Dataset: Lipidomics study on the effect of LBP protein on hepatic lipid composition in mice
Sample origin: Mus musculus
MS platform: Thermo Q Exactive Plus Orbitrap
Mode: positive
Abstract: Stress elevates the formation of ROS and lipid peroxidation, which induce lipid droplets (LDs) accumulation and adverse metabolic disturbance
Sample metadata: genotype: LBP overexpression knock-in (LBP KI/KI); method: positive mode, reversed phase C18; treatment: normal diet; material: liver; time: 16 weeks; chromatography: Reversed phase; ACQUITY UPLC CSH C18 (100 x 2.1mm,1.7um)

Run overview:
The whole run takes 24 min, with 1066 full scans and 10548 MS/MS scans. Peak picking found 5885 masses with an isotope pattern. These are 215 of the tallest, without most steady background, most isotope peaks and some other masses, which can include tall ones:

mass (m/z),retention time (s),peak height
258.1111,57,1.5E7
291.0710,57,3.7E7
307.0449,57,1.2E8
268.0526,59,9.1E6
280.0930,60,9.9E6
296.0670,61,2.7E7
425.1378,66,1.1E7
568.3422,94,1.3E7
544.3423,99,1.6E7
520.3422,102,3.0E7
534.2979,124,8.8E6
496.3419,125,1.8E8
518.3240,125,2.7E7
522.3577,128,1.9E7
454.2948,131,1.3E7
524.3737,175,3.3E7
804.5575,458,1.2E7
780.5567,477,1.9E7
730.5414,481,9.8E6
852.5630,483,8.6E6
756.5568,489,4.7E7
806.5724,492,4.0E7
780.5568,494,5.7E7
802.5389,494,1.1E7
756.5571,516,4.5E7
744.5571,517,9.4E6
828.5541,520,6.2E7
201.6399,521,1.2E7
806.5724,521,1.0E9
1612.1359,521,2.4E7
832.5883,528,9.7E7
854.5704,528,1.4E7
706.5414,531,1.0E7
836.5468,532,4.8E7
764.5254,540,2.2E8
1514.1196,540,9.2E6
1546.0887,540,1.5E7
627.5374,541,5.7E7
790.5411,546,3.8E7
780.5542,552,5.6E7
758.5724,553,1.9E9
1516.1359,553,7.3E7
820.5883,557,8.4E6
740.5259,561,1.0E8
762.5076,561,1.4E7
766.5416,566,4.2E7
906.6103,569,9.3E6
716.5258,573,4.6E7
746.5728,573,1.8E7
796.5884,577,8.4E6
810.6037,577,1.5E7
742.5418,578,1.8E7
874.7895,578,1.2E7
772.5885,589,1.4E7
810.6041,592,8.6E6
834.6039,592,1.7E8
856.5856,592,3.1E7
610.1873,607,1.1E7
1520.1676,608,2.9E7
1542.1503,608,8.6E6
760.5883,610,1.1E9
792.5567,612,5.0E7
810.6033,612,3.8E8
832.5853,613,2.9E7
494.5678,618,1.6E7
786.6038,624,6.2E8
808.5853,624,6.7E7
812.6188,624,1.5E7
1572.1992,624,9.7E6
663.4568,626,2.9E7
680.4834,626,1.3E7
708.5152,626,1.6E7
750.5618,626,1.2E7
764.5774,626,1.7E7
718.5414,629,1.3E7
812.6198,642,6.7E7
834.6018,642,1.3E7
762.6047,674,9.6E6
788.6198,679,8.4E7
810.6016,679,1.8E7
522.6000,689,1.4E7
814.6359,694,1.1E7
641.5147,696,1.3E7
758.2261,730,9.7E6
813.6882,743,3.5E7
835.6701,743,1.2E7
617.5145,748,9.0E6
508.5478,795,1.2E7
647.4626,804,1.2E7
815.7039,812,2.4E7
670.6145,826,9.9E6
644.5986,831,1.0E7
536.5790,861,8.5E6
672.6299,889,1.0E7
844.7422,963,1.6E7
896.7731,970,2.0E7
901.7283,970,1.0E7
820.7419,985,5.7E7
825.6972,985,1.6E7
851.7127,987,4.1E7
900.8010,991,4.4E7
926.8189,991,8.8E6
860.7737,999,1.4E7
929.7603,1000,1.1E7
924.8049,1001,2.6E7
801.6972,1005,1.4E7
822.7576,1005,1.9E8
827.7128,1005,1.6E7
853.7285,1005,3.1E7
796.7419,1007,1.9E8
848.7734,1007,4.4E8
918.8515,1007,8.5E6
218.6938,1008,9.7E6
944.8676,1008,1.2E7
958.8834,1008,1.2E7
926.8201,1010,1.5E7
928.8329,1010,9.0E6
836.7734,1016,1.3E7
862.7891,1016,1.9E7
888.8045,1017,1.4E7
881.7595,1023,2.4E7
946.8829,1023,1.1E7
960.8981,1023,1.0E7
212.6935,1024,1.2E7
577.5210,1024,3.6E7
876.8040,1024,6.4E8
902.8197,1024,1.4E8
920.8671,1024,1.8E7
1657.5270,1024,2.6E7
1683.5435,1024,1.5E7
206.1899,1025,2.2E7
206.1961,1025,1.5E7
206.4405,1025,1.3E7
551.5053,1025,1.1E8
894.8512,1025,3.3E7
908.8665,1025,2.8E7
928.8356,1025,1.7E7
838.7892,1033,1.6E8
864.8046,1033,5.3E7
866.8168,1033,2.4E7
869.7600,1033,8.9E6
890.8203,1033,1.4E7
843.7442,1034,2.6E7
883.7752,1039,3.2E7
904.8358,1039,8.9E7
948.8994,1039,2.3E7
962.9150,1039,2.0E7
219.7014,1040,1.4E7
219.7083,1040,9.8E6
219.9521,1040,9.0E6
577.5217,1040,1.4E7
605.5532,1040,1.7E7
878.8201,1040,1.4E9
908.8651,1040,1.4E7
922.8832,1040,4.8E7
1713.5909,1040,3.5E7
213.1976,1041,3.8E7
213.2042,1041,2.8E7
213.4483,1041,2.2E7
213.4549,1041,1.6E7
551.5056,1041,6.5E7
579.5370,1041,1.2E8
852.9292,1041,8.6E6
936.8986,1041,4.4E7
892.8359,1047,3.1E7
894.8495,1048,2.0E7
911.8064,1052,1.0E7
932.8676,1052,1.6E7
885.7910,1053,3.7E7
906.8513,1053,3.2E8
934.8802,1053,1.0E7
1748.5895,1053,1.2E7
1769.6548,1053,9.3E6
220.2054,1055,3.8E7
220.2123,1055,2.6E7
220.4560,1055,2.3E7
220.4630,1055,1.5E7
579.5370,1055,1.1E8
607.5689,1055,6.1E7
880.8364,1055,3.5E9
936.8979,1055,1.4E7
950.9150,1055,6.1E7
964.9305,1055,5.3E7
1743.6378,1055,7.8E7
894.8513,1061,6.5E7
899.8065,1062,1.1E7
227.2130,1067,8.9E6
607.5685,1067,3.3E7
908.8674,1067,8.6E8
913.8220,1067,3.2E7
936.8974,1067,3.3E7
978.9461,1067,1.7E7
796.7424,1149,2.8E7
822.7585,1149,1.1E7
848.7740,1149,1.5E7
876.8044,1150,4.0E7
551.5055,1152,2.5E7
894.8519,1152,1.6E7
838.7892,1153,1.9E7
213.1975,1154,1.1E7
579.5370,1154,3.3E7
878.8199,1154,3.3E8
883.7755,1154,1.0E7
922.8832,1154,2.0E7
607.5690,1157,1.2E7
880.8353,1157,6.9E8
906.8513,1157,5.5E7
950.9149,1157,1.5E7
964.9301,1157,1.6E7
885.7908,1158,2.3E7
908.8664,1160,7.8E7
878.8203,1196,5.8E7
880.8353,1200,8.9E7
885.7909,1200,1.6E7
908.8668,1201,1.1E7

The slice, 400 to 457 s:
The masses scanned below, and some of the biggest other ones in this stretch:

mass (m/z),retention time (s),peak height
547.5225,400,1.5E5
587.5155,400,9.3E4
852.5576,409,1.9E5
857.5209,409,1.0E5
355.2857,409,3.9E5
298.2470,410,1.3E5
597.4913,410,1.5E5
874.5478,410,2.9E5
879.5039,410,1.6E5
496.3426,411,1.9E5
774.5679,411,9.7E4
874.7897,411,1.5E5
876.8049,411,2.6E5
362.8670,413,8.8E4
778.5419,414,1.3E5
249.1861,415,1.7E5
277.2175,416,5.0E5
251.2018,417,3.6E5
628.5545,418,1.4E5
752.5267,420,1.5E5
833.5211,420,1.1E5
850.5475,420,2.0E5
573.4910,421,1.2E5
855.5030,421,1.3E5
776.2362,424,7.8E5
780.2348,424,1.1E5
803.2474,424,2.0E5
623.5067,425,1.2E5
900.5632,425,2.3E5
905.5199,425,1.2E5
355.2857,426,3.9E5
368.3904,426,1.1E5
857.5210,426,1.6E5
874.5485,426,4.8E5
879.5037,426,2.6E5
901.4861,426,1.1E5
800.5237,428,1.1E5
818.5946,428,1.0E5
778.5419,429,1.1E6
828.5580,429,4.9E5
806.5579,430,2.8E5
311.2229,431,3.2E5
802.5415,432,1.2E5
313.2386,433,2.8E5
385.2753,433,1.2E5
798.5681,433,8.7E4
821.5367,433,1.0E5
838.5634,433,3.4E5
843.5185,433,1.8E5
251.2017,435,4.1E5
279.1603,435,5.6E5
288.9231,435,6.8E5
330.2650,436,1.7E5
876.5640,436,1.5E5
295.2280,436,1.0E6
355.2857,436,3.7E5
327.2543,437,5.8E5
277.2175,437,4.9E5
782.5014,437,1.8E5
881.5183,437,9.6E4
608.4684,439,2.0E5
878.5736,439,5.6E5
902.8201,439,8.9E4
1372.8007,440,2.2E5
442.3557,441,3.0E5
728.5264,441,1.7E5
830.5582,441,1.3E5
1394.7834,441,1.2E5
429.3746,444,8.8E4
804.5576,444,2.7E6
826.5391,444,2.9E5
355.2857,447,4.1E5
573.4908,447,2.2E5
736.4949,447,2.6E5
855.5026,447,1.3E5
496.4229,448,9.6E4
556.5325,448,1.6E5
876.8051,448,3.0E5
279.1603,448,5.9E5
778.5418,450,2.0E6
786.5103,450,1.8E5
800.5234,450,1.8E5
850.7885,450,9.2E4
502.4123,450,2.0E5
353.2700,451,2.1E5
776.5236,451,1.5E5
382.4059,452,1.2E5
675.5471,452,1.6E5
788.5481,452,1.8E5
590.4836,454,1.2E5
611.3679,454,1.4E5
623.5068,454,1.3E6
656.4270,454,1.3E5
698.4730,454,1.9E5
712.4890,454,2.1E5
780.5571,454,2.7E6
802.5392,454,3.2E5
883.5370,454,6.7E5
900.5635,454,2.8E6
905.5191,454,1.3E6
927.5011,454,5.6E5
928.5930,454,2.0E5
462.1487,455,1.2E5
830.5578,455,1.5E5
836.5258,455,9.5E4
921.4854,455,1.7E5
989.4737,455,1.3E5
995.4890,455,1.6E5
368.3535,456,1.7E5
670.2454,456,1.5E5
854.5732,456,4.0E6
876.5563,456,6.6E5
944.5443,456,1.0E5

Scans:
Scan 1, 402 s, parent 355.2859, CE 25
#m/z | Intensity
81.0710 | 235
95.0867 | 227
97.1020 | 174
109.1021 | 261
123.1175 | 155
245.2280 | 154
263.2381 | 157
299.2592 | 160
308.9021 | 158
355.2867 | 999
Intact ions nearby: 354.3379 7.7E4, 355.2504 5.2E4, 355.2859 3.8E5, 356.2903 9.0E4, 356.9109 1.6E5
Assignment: Composition C21H39O4+; not identified further. Possibly formed in the source. Estimated probability 1.00.
Peak assignments: 81.0710 = C6H9+ | 95.0867 = C7H11+ | 97.1020 = C7H13+ | 109.1021 = C8H13+ | 123.1175 = C9H15+ | 245.2280 = C18H29+ | 263.2381 = C18H31O+ (loss of C3H8O3) | 355.2867 = precursor

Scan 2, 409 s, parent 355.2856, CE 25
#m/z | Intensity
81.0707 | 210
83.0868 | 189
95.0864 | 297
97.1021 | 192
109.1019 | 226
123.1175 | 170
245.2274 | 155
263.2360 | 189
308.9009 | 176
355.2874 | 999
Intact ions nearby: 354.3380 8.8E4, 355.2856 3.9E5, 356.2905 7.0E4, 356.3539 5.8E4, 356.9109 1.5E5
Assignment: Composition C21H39O4+; not identified further. Possibly formed in the source. Estimated probability 1.00.
Peak assignments: 81.0707 = C6H9+ | 83.0868 = C6H11+ | 95.0864 = C7H11+ | 97.1021 = C7H13+ | 109.1019 = C8H13+ | 123.1175 = C9H15+ | 245.2274 = C18H29+ | 355.2874 = precursor

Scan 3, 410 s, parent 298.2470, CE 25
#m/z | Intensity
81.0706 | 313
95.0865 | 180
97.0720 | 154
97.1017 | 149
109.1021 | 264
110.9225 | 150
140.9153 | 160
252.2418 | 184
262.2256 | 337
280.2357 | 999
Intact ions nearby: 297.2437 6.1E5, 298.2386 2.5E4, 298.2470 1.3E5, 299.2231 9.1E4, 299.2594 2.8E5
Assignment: Composition C18H33O3+; not identified further. What was isolated is the M+1 isotope of that ion.

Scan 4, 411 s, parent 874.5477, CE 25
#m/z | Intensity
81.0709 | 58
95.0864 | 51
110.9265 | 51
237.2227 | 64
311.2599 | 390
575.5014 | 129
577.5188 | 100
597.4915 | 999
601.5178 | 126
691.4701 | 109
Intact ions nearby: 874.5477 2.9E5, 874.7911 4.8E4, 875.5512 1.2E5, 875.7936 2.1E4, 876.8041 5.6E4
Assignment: Lipid: PI 36:5 (C45H77O13P, [M+NH4]+). Only the total of carbons and double bonds is known.
Peak assignments: 81.0709 = C6H9+ | 95.0864 = C7H11+ | 237.2227 = C16H29O+ | 311.2599 = C19H35O3+

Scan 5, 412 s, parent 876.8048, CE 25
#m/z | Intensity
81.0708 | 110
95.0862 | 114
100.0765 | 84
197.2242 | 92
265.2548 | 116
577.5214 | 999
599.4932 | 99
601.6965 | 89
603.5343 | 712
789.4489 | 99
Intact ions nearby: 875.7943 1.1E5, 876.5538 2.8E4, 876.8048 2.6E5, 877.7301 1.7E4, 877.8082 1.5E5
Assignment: Best ion formula, uncertain: C55H106NO6+. This scan alone may not settle the call.

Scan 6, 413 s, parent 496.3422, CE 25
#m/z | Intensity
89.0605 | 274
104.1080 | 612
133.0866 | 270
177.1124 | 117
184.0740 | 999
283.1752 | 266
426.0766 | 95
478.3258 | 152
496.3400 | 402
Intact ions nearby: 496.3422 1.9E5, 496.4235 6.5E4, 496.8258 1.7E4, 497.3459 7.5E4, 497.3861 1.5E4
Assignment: Level 3: LPC 16:0 | C24H50NO7P | [M+H]+.
Peak assignments: 104.1080 = C5H14NO+ | 184.0740 = C5H15NO4P+ | 496.3400 = precursor

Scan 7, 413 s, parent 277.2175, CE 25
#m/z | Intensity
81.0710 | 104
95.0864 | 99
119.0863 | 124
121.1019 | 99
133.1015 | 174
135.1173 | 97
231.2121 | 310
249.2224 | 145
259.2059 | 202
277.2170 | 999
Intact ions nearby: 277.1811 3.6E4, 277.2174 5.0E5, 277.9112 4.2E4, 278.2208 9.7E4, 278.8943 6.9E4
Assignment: Composition C18H29O2+; not identified further. Estimated probability 1.00.
Peak assignments: 81.0710 = C6H9+ | 95.0864 = C7H11+ | 119.0863 = C9H11+ | 121.1019 = C9H13+ | 133.1015 = C10H13+ | 135.1173 = C10H15+ | 231.2121 = C17H27+ (loss of CH2O2) | 249.2224 = C17H29O+ (loss of CO) | 277.2170 = precursor

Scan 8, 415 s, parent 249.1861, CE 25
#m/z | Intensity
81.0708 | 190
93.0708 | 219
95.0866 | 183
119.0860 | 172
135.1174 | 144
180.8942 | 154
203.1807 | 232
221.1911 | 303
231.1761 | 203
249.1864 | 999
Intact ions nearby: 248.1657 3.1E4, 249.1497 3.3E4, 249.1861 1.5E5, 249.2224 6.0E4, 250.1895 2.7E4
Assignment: Composition C16H25O2+; not identified further. Estimated probability 1.00.
Peak assignments: 81.0708 = C6H9+ | 93.0708 = C7H9+ | 95.0866 = C7H11+ | 119.0860 = C9H11+ | 135.1174 = C10H15+ | 203.1807 = C15H23+ (loss of CH2O2) | 221.1911 = C15H25O+ (loss of CO) | 231.1761 = C16H23O+ (loss of H2O) | 249.1864 = precursor

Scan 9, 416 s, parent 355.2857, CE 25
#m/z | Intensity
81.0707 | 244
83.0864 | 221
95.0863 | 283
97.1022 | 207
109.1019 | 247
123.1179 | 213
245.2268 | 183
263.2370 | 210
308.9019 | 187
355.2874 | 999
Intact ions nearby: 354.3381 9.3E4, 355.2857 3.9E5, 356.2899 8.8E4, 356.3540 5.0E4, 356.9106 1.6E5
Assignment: Composition C21H39O4+; not identified further. Estimated probability 1.00.
Peak assignments: 81.0707 = C6H9+ | 83.0864 = C6H11+ | 95.0863 = C7H11+ | 97.1022 = C7H13+ | 109.1019 = C8H13+ | 123.1179 = C9H15+ | 355.2874 = precursor

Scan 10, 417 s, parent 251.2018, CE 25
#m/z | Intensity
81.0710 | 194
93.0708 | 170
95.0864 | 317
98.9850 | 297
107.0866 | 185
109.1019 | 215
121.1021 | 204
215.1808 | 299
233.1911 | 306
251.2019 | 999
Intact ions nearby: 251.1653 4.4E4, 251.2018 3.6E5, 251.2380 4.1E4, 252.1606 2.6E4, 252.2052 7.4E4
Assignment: Composition C16H27O2+; not identified further. Estimated probability 1.00.
Peak assignments: 81.0710 = C6H9+ | 93.0708 = C7H9+ | 95.0864 = C7H11+ | 107.0866 = C8H11+ | 109.1019 = C8H13+ | 121.1021 = C9H13+ | 215.1808 = C16H23+ (loss of 2 H2O) | 233.1911 = C16H25O+ (loss of H2O) | 251.2019 = precursor

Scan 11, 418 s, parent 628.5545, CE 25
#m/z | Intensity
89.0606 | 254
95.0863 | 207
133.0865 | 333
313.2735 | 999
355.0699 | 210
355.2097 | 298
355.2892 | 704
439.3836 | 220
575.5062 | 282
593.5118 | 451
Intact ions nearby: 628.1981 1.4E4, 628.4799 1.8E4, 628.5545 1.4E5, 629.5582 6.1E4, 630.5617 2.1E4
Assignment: triacylglycerol; TG 34:0; C37H70O6; [M+NH4]+. Only the total of carbons and double bonds is known.
Peak assignments: 95.0863 = C7H11+ | 575.5062 = C37H67O4+ (loss of 2 H2O + NH3)

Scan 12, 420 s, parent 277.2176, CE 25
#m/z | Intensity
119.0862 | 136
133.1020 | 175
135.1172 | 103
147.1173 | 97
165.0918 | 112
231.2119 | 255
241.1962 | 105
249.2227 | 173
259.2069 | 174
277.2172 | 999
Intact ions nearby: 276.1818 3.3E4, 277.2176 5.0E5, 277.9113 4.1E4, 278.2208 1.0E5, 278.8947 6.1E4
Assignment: Composition C18H29O2+; not identified further. Estimated probability 1.00.
Peak assignments: 119.0862 = C9H11+ | 133.1020 = C10H13+ | 135.1172 = C10H15+ | 147.1173 = C11H15+ | 165.0918 = C10H13O2+ | 231.2119 = C17H27+ (loss of CH2O2) | 241.1962 = C18H25+ (loss of 2 H2O) | 249.2227 = C17H29O+ (loss of CO) | 259.2069 = C18H27O+ (loss of H2O) | 277.2172 = precursor

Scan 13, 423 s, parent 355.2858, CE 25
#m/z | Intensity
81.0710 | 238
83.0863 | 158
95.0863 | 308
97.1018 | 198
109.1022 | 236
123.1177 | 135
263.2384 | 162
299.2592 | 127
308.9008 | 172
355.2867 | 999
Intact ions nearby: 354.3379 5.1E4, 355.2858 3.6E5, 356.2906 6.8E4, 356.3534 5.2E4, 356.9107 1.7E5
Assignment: Composition C21H39O4+; not identified further. Estimated probability 0.99.
Peak assignments: 81.0710 = C6H9+ | 83.0863 = C6H11+ | 95.0863 = C7H11+ | 97.1018 = C7H13+ | 109.1022 = C8H13+ | 123.1177 = C9H15+ | 263.2384 = C18H31O+ (loss of C3H8O3) | 355.2867 = precursor

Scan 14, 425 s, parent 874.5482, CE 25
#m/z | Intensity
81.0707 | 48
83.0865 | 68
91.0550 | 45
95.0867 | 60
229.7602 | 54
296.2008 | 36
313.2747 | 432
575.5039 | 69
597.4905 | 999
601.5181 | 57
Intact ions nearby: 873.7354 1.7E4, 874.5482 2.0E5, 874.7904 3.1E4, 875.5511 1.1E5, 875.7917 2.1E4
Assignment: Lipid: PI 36:5 (C45H77O13P, [M+NH4]+).
Peak assignments: 81.0707 = C6H9+ | 83.0865 = C6H11+ | 91.0550 = C7H7+ | 95.0867 = C7H11+

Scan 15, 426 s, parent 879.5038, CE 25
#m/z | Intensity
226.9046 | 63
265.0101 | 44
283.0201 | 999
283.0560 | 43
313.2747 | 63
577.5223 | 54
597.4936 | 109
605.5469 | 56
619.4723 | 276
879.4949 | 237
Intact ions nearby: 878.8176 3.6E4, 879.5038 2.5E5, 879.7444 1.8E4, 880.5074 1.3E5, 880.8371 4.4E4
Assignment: Appears at about the same time as scan 14, and the two masses fit one molecule, C45H77O13P, as [M+NH4]+ there and [M+Na]+ here. That would make the ion C45H77NaO13P+.

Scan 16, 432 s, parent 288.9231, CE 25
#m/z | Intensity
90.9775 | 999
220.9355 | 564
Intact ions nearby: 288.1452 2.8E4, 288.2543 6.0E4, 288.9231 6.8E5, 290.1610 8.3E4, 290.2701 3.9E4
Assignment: Reads as inorganic or metal-containing ion. Estimated probability 0.65.

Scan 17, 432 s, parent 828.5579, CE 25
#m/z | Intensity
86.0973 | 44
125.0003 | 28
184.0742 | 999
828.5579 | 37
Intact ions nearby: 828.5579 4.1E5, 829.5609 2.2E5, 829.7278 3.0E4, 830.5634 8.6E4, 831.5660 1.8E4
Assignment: Probably PC 40:9, C48H78NO8P, as [M+H]+. Estimated probability 0.88.
Peak assignments: 86.0973 = C5H12N+ | 184.0742 = C5H15NO4P+ | 828.5579 = precursor

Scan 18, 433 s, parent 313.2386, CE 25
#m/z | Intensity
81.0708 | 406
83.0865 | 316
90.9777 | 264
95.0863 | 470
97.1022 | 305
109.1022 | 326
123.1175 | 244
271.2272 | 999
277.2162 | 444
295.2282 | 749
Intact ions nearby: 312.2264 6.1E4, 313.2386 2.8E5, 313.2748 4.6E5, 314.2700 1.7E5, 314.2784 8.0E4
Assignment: Composition C18H33O4+; not identified further. Estimated probability 0.96. The spectrum may be mixed.
Peak assignments: 81.0708 = C6H9+ | 83.0865 = C6H11+ | 95.0863 = C7H11+ | 97.1022 = C7H13+ | 109.1022 = C8H13+ | 123.1175 = C9H15+ | 295.2282 = C18H31O3+ (loss of H2O)

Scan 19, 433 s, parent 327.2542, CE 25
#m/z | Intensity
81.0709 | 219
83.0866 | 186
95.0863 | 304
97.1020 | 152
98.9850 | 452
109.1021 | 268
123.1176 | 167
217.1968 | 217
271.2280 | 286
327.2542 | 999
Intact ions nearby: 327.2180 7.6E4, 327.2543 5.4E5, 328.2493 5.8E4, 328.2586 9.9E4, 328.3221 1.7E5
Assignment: Composition C19H35O4+; not identified further. This scan alone may not settle the call. Estimated probability 0.95.
Peak assignments: 81.0709 = C6H9+ | 83.0866 = C6H11+ | 95.0863 = C7H11+ | 97.1020 = C7H13+ | 109.1021 = C8H13+ | 123.1176 = C9H15+ | 217.1968 = C16H25+ | 271.2280 = C16H31O3+ (loss of C3H4O) | 327.2542 = precursor

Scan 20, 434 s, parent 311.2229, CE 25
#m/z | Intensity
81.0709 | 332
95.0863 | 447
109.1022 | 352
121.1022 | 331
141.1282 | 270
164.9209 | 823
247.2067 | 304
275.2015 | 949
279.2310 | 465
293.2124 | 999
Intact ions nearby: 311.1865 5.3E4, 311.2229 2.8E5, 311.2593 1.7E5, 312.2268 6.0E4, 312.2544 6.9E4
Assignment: Composition C18H31O4+; not identified further. Estimated probability 0.99.
Peak assignments: 81.0709 = C6H9+ | 95.0863 = C7H11+ | 109.1022 = C8H13+ | 121.1022 = C9H13+ | 141.1282 = C9H17O+ | 247.2067 = C17H27O+ (loss of CH2O2 + H2O) | 293.2124 = C18H29O3+ (loss of H2O)

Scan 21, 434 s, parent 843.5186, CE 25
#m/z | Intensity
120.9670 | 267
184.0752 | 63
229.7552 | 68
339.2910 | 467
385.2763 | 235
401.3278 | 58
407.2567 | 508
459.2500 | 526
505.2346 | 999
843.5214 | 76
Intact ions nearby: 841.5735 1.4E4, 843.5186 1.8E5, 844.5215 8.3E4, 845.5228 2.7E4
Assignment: Best ion formula, uncertain: C46H77NaO10P+. Estimated probability 0.87.
Peak assignments: 385.2763 = C25H37O3+ | 407.2567 = C18H41NaO6P+ | 843.5214 = precursor

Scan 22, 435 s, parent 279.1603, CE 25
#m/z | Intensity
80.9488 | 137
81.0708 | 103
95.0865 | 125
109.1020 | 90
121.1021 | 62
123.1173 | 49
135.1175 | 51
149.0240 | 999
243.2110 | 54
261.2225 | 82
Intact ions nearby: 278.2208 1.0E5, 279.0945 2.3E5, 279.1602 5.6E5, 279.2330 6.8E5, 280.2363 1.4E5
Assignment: Ion C16H23O4+, likely [M+H]+ of C16H22O4; structure open. Estimated probability 1.00. The spectrum may be mixed.
Peak assignments: 81.0708 = C6H9+ | 95.0865 = C7H11+ | 109.1020 = C8H13+ | 121.1021 = C9H13+ | 123.1173 = C9H15+ | 135.1175 = C10H15+ | 149.0240 = C8H5O3+

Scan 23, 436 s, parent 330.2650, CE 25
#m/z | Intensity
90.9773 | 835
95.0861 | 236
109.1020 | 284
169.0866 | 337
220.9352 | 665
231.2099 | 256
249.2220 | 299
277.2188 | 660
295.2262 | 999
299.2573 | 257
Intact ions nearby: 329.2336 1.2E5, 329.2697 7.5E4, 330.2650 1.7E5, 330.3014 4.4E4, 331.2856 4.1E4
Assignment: Ion C18H36NO4+, likely [M+NH4]+ of C18H32O4; structure open.

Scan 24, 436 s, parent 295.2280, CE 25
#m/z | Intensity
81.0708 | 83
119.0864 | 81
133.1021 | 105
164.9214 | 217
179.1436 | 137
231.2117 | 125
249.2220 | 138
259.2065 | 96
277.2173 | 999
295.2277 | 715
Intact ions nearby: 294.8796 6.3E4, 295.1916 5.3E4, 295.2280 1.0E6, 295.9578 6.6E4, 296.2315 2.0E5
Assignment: Composition C18H31O3+; not identified further.

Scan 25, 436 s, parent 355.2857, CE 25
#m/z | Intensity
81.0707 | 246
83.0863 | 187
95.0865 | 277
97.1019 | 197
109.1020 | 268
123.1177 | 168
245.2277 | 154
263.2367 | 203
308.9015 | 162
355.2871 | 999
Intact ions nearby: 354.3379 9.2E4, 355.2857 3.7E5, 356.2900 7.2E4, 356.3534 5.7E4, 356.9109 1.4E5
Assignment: Composition C21H39O4+; not identified further. Estimated probability 0.99.
Peak assignments: 81.0707 = C6H9+ | 83.0863 = C6H11+ | 95.0865 = C7H11+ | 97.1019 = C7H13+ | 109.1020 = C8H13+ | 123.1177 = C9H15+ | 245.2277 = C18H29+ | 355.2871 = precursor

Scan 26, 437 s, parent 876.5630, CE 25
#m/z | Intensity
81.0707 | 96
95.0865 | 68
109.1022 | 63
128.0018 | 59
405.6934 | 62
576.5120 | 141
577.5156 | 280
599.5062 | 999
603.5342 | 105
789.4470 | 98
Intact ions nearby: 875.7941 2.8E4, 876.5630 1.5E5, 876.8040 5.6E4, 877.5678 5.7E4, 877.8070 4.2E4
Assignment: Level 3: PI 36:4 | C45H79O13P | [M+NH4]+. Sum composition; the individual chains are not resolved.
Peak assignments: 81.0707 = C6H9+ | 95.0865 = C7H11+ | 109.1022 = C8H13+ | 599.5062 = C39H67O4+

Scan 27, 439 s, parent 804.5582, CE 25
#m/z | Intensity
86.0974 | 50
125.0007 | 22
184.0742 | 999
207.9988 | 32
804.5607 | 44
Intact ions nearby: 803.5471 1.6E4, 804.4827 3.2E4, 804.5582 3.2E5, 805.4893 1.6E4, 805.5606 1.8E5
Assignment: Lipid PC 38:7 (C46H78NO8P, [M+H]+); chains and positions are not fixed. Estimated probability 1.00.
Peak assignments: 86.0974 = C5H12N+ | 184.0742 = C5H15NO4P+ | 804.5607 = precursor

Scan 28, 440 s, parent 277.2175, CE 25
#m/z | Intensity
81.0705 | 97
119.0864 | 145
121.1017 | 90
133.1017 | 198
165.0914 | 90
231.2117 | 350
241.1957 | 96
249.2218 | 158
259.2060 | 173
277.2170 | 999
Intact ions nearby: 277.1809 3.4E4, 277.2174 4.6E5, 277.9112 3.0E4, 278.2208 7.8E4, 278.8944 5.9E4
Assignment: Composition C18H29O2+; not identified further. Estimated probability 1.00.
Peak assignments: 81.0705 = C6H9+ | 119.0864 = C9H11+ | 121.1017 = C9H13+ | 133.1017 = C10H13+ | 165.0914 = C10H13O2+ | 231.2117 = C17H27+ (loss of CH2O2) | 277.2170 = precursor

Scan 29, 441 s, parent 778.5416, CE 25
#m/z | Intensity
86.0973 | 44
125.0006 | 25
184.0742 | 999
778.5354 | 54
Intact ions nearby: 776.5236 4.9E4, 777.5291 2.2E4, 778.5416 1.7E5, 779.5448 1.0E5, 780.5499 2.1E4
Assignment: Ion C44H77NO8P+, likely [M+H]+ of C44H76NO8P; structure open. Estimated probability 0.97. Likely class: Glycerophospholipids.
Peak assignments: 86.0973 = C5H12N+ | 184.0742 = C5H15NO4P+ | 778.5354 = precursor

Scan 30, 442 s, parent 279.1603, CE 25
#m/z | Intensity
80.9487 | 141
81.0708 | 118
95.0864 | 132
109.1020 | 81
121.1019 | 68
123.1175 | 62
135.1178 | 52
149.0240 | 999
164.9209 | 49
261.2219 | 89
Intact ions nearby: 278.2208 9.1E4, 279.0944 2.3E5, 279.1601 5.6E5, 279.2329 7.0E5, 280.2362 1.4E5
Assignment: Ion C16H23O4+, likely [M+H]+ of C16H22O4; structure open. Estimated probability 1.00. Likely class: Benzene and substituted derivatives.
Candidates for C16H22O4 [M+H]+, with the chance of each: 12% Octyl hydrogen phthalate, CCCCCCCCOC(=O)c1ccccc1C(=O)O | 4% Dibutyl phthalate, CCCCOC(=O)c1ccccc1C(=O)OCCCC | 84% other
Peak assignments: 81.0708 = C6H9+ | 95.0864 = C7H11+ | 109.1020 = C8H13+ | 121.1019 = C9H13+ | 123.1175 = C9H15+ | 135.1178 = C10H15+ | 149.0240 = C8H5O3+

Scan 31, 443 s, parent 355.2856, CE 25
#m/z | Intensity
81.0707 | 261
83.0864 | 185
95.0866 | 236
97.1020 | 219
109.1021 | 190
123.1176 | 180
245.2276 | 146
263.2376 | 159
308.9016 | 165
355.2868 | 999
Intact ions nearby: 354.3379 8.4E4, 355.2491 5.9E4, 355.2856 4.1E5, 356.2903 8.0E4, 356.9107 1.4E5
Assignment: Composition C21H39O4+; not identified further. Estimated probability 1.00.
Peak assignments: 81.0707 = C6H9+ | 83.0864 = C6H11+ | 95.0866 = C7H11+ | 97.1020 = C7H13+ | 109.1021 = C8H13+ | 123.1176 = C9H15+ | 245.2276 = C18H29+ | 355.2868 = precursor

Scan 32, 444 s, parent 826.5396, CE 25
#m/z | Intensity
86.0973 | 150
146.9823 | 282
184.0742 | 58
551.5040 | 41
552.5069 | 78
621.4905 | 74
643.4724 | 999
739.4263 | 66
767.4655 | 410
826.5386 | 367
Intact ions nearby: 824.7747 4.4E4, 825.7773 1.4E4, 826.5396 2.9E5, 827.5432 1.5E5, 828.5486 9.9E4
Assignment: Elutes with scan 27, and the two masses fit one molecule, C46H78NO8P, as [M+H]+ there and [M+Na]+ here. The ion is then C46H78NNaO8P+.
Peak assignments: 86.0973 = C5H12N+ | 146.9823 = C2H5NaO4P+ | 551.5040 = C33H68NaO4+ | 826.5386 = precursor

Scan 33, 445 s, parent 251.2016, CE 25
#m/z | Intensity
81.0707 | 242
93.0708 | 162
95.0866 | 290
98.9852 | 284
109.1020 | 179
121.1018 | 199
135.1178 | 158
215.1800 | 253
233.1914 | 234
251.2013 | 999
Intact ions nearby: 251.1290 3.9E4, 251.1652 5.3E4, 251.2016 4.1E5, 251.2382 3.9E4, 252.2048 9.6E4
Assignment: Composition C16H27O2+; not identified further. Estimated probability 1.00.
Peak assignments: 81.0707 = C6H9+ | 93.0708 = C7H9+ | 95.0866 = C7H11+ | 109.1020 = C8H13+ | 121.1018 = C9H13+ | 135.1178 = C10H15+ | 233.1914 = C16H25O+ (loss of H2O) | 251.2013 = precursor

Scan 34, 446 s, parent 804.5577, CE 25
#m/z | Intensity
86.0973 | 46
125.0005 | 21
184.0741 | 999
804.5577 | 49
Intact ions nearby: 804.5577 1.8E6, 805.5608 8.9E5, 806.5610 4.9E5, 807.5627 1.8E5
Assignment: Ion C46H79NO8P+, likely [M+H]+ of C46H78NO8P; structure open. Estimated probability 0.98.
Peak assignments: 86.0973 = C5H12N+ | 184.0741 = C5H15NO4P+ | 804.5577 = precursor

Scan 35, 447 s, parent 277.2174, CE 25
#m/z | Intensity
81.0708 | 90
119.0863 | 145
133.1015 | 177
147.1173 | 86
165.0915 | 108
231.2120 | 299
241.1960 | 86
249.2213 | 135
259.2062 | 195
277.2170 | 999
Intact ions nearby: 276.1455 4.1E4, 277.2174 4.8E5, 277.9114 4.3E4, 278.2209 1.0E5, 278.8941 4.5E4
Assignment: Composition C18H29O2+; not identified further. Estimated probability 1.00.
Peak assignments: 81.0708 = C6H9+ | 119.0863 = C9H11+ | 133.1015 = C10H13+ | 147.1173 = C11H15+ | 165.0915 = C10H13O2+ | 231.2120 = C17H27+ (loss of CH2O2) | 277.2170 = precursor

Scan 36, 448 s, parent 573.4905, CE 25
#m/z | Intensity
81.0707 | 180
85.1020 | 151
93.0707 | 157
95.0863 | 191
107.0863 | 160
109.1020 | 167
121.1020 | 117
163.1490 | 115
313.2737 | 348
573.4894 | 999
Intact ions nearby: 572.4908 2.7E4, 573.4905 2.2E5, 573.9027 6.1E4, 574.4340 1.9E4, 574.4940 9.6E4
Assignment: Best ion formula, uncertain: C37H65O4+. Estimated probability 0.71.
Peak assignments: 81.0707 = C6H9+ | 85.1020 = C6H13+ | 93.0707 = C7H9+ | 95.0863 = C7H11+ | 107.0863 = C8H11+ | 109.1020 = C8H13+ | 121.1020 = C9H13+ | 163.1490 = C12H19+ | 573.4894 = precursor

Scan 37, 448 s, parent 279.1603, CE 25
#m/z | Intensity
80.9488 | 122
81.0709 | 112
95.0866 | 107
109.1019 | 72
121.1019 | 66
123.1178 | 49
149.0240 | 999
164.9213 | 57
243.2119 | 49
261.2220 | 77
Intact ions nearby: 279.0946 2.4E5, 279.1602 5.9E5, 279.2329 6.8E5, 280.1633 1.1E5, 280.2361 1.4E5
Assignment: Ion C16H23O4+, likely [M+H]+ of C16H22O4; structure open. Estimated probability 0.86. Likely class: Benzene and substituted derivatives.
Candidates for C16H22O4 [M+H]+, with the chance of each: 14% Dibutyl phthalate, CCCCOC(=O)c1ccccc1C(=O)OCCCC | 6% Diisobutyl phthalate, CC(C)COC(=O)c1ccccc1C(=O)OCC(C)C | 6% Octyl hydrogen phthalate, CCCCCCCCOC(=O)c1ccccc1C(=O)O | 4% 2-O-butan-2-yl 1-O-butyl benzene-1,2-dicarboxylate, CCCCOC(=O)c1ccccc1C(=O)OC(C)CC | 70% other
Peak assignments: 81.0709 = C6H9+ | 95.0866 = C7H11+ | 109.1019 = C8H13+ | 121.1019 = C9H13+ | 123.1178 = C9H15+ | 149.0240 = C8H5O3+

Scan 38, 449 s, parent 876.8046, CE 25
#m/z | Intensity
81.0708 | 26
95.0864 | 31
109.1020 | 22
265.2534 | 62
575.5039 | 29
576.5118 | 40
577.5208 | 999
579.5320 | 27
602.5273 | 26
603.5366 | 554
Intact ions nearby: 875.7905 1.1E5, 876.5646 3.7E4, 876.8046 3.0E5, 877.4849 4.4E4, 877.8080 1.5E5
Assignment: Level 3: TG 52:2 | C55H102O6 | [M+NH4]+.

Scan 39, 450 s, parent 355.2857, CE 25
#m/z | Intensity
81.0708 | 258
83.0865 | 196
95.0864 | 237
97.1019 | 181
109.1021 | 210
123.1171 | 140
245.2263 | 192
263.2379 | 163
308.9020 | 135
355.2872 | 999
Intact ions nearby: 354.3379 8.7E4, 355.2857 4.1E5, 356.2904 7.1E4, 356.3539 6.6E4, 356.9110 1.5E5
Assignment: Composition C21H39O4+; not identified further. Estimated probability 1.00.
Peak assignments: 81.0708 = C6H9+ | 83.0865 = C6H11+ | 95.0864 = C7H11+ | 97.1019 = C7H13+ | 109.1021 = C8H13+ | 123.1171 = C9H15+ | 355.2872 = precursor

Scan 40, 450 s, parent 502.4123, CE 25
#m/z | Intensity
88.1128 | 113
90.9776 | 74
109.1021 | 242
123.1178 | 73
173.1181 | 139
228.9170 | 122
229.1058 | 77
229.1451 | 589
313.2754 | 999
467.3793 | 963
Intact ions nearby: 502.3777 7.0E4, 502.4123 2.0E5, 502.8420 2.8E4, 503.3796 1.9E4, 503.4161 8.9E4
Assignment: Best ion formula, uncertain: C28H56NO6+.
Peak assignments: 109.1021 = C8H13+ | 123.1178 = C9H15+ | 173.1181 = C9H17O3+ | 229.1451 = C12H21O4+ | 313.2754 = C19H37O3+

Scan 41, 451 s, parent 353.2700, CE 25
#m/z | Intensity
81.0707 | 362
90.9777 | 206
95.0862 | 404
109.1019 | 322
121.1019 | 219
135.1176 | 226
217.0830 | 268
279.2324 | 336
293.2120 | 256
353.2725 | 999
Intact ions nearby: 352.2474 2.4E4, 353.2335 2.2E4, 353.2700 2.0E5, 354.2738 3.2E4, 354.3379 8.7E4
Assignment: A weak lead: MG 18:3, C21H36O4, [M+H]+. Estimated probability 0.66.
Peak assignments: 81.0707 = C6H9+ | 95.0862 = C7H11+ | 109.1019 = C8H13+ | 121.1019 = C9H13+ | 135.1176 = C10H15+ | 353.2725 = precursor

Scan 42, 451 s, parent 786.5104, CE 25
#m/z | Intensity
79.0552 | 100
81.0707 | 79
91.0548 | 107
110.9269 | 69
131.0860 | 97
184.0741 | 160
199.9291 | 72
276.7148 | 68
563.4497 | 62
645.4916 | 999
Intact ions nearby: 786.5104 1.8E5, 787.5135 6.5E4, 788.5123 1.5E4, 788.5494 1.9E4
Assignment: Composition C45H73NO8P+; not identified further.

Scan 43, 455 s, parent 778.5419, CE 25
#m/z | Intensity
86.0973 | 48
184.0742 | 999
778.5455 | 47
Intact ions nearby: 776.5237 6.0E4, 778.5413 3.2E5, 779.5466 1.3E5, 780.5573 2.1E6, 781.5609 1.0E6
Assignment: Ion C44H77NO8P+, likely [M+H]+ of C44H76NO8P; structure open. Estimated probability 0.97.
Peak assignments: 86.0973 = C5H12N+ | 184.0742 = C5H15NO4P+ | 778.5455 = precursor

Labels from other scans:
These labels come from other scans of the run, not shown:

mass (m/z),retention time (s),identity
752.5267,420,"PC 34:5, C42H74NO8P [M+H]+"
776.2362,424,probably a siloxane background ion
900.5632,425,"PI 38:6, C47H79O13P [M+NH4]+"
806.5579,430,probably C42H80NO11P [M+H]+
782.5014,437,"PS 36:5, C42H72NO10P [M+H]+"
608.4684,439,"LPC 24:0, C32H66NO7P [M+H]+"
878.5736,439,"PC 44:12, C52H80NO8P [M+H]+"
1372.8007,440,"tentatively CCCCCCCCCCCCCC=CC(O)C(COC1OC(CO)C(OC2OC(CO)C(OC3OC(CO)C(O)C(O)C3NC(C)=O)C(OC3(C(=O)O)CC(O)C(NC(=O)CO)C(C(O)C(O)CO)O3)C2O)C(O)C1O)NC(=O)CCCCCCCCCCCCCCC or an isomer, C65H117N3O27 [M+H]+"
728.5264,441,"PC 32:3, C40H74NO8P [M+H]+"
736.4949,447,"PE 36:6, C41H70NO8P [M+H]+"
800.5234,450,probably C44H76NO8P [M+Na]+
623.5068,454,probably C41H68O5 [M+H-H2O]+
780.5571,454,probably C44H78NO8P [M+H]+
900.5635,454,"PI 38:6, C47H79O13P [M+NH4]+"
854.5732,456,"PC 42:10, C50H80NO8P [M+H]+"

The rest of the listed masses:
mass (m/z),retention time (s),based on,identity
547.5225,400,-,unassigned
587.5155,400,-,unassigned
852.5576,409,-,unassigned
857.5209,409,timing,probably [M+H]+ of the molecule that gives 874.5478 (PI 36:5)
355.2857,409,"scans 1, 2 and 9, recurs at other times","C21H39O4+ (perhaps background, or a peak's tail)"
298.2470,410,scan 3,perhaps an isotope peak of C18H33O3+
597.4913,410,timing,probably an in-source fragment of the molecule that gives 874.5478 (PI 36:5)
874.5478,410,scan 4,"PI 36:5, C45H77O13P [M+NH4]+"
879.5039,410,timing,probably [M+Na]+ of the molecule that gives 874.5478 (PI 36:5)
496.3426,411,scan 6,"LPC 16:0, C24H50NO7P [M+H]+"
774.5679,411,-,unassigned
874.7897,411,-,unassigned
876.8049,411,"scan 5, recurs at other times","tentatively C55H106NO6+ (perhaps background, or a peak's tail)"
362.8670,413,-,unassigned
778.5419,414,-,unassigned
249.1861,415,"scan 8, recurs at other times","C16H25O2+ (perhaps background, or a peak's tail)"
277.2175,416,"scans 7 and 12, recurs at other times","C18H29O2+ (perhaps background, or a peak's tail)"
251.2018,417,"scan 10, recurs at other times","C16H27O2+ (perhaps background, or a peak's tail)"
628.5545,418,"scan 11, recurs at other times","TG 34:0, C37H70O6 [M+NH4]+ (perhaps background, or a peak's tail)"
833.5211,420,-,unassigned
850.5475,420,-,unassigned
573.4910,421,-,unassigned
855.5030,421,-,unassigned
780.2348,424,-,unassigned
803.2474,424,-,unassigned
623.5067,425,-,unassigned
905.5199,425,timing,probably [M+Na]+ of the molecule that gives 900.5632 (PI 38:6)
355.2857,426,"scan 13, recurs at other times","C21H39O4+ (perhaps background, or a peak's tail)"
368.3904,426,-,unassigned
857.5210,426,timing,probably [M+H]+ of the molecule that gives 874.5485 (PI 36:5)
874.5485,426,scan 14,"PI 36:5, C45H77O13P [M+NH4]+"
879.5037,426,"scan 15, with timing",probably [M+Na]+ of the molecule that gives 874.5485 (PI 36:5)
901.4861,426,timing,probably [M+2Na-H]+ of the molecule that gives 874.5485 (PI 36:5)
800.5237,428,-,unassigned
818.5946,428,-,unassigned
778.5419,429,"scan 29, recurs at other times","probably C44H76NO8P [M+H]+ (perhaps background, or a peak's tail)"
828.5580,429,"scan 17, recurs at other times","likely PC 40:9, C48H78NO8P [M+H]+ (perhaps background, or a peak's tail)"
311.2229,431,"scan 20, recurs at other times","C18H31O4+ (perhaps background, or a peak's tail)"
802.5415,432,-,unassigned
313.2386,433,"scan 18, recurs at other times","C18H33O4+ (the spectrum may be mixed) (perhaps background, or a peak's tail)"
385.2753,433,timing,probably an in-source fragment of the molecule that gives 843.5185 (tentatively C46H77O10P)
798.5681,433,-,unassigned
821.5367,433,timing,probably [M+H]+ of the molecule that gives 843.5185 (tentatively C46H77O10P)
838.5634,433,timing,probably [M+NH4]+ of the molecule that gives 843.5185 (tentatively C46H77O10P)
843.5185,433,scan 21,"tentatively C46H77NaO10P+, which with 821.5367, 838.5634 and 385.2753 fits [M+Na]+ of C46H77O10P"
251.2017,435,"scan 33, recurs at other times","C16H27O2+ (perhaps background, or a peak's tail)"
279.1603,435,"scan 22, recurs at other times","probably C16H22O4 [M+H]+ (the spectrum may be mixed) (perhaps background, or a peak's tail)"
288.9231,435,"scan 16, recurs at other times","probably an inorganic or metal-containing ion (perhaps background, or a peak's tail)"
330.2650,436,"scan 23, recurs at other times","probably C18H32O4 [M+NH4]+ (perhaps background, or a peak's tail)"
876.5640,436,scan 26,"PI 36:4, C45H79O13P [M+NH4]+"
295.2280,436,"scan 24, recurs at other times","probably C18H31O3+ (perhaps background, or a peak's tail)"
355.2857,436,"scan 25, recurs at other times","C21H39O4+ (perhaps background, or a peak's tail)"
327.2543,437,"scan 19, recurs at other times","probably C19H35O4+ (perhaps background, or a peak's tail)"
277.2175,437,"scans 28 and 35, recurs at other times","C18H29O2+ (perhaps background, or a peak's tail)"
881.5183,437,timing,probably [M+Na]+ of the molecule that gives 876.5640 (PI 36:4)
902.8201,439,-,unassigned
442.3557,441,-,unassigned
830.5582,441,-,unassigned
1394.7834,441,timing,probably [M+Na]+ of the molecule that gives 1372.8007 (C65H117N3O27)
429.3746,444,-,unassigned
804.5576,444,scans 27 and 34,"PC 38:7, C46H78NO8P [M+H]+"
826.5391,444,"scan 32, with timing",probably [M+Na]+ of the molecule that gives 804.5576 (PC 38:7)
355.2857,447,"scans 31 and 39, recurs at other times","C21H39O4+ (perhaps background, or a peak's tail)"
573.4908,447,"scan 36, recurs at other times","tentatively C37H65O4+ (perhaps background, or a peak's tail)"
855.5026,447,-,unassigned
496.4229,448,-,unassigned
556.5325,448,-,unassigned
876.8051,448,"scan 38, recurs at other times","TG 52:2, C55H102O6 [M+NH4]+ (perhaps background, or a peak's tail)"
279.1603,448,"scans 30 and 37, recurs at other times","probably C16H22O4 [M+H]+ (perhaps background, or a peak's tail)"
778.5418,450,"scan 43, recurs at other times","probably C44H76NO8P [M+H]+ (perhaps background, or a peak's tail)"
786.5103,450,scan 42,probably C45H73NO8P+
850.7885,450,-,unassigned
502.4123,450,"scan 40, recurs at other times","tentatively C28H56NO6+ (perhaps background, or a peak's tail)"
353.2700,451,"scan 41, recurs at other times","tentatively MG 18:3, C21H36O4 [M+H]+ (perhaps background, or a peak's tail)"
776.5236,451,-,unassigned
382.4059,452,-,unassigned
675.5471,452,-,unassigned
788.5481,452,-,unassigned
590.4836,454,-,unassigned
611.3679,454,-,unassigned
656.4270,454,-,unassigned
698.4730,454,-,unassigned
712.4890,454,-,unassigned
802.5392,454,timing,probably [M+Na]+ of the molecule that gives 780.5571 (C44H78NO8P)
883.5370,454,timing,probably [M+H]+ of the molecule that gives 900.5635 (PI 38:6)
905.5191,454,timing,probably [M+Na]+ of the molecule that gives 900.5635 (PI 38:6)
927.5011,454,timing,probably [M+2Na-H]+ of the molecule that gives 900.5635 (PI 38:6)
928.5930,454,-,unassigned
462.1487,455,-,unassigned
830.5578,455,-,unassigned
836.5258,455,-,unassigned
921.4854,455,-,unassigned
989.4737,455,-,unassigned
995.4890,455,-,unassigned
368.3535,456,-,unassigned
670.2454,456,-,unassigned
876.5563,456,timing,probably [M+Na]+ of the molecule that gives 854.5732 (PC 42:10)
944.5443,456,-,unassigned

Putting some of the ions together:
- At 410 s, 4 masses probably come from one molecule, PI 36:5 (C45H77O13P): 874.5478 [M+NH4]+, 857.5209 [M+H]+, 879.5039 [M+Na]+ and 597.4913 fragment.
- At 425 s, 2 masses probably come from one molecule, PI 38:6 (C47H79O13P): 900.5632 [M+NH4]+ and 905.5199 [M+Na]+.
- At 426 s, 4 masses probably come from one molecule, PI 36:5 (C45H77O13P): 874.5485 [M+NH4]+, 857.5210 [M+H]+, 879.5037 [M+Na]+ and 901.4861 [M+2Na-H]+.
- At 433 s, 4 masses probably come from one molecule, C46H77O10P: 843.5185 [M+Na]+, 821.5367 [M+H]+, 838.5634 [M+NH4]+ and 385.2753 fragment.
- At 436 s, 2 masses probably come from one molecule, PI 36:4 (C45H79O13P): 876.5640 [M+NH4]+ and 881.5183 [M+Na]+.
- At 440 s, 2 masses probably come from one molecule, tentatively CCCCCCCCCCCCCC=CC(O)C(COC1OC(CO)C(OC2OC(CO)C(OC3OC(CO)C(O)C(O)C3NC(C)=O)C(OC3(C(=O)O)CC(O)C(NC(=O)CO)C(C(O)C(O)CO)O3)C2O)C(O)C1O)NC(=O)CCCCCCCCCCCCCCC or an isomer (C65H117N3O27): 1372.8007 [M+H]+ and 1394.7834 [M+Na]+.
- At 444 s, 2 masses probably come from one molecule, PC 38:7 (C46H78NO8P): 804.5576 [M+H]+ and 826.5391 [M+Na]+.
- At 454 s, 4 masses probably come from one molecule, PI 38:6 (C47H79O13P): 900.5635 [M+NH4]+, 883.5370 [M+H]+, 905.5191 [M+Na]+ and 927.5011 [M+2Na-H]+.
- At 454 s, 2 masses probably come from one molecule, C44H78NO8P: 780.5571 [M+H]+ and 802.5392 [M+Na]+.
- At 456 s, 2 masses probably come from one molecule, PC 42:10 (C50H80NO8P): 854.5732 [M+H]+ and 876.5563 [M+Na]+.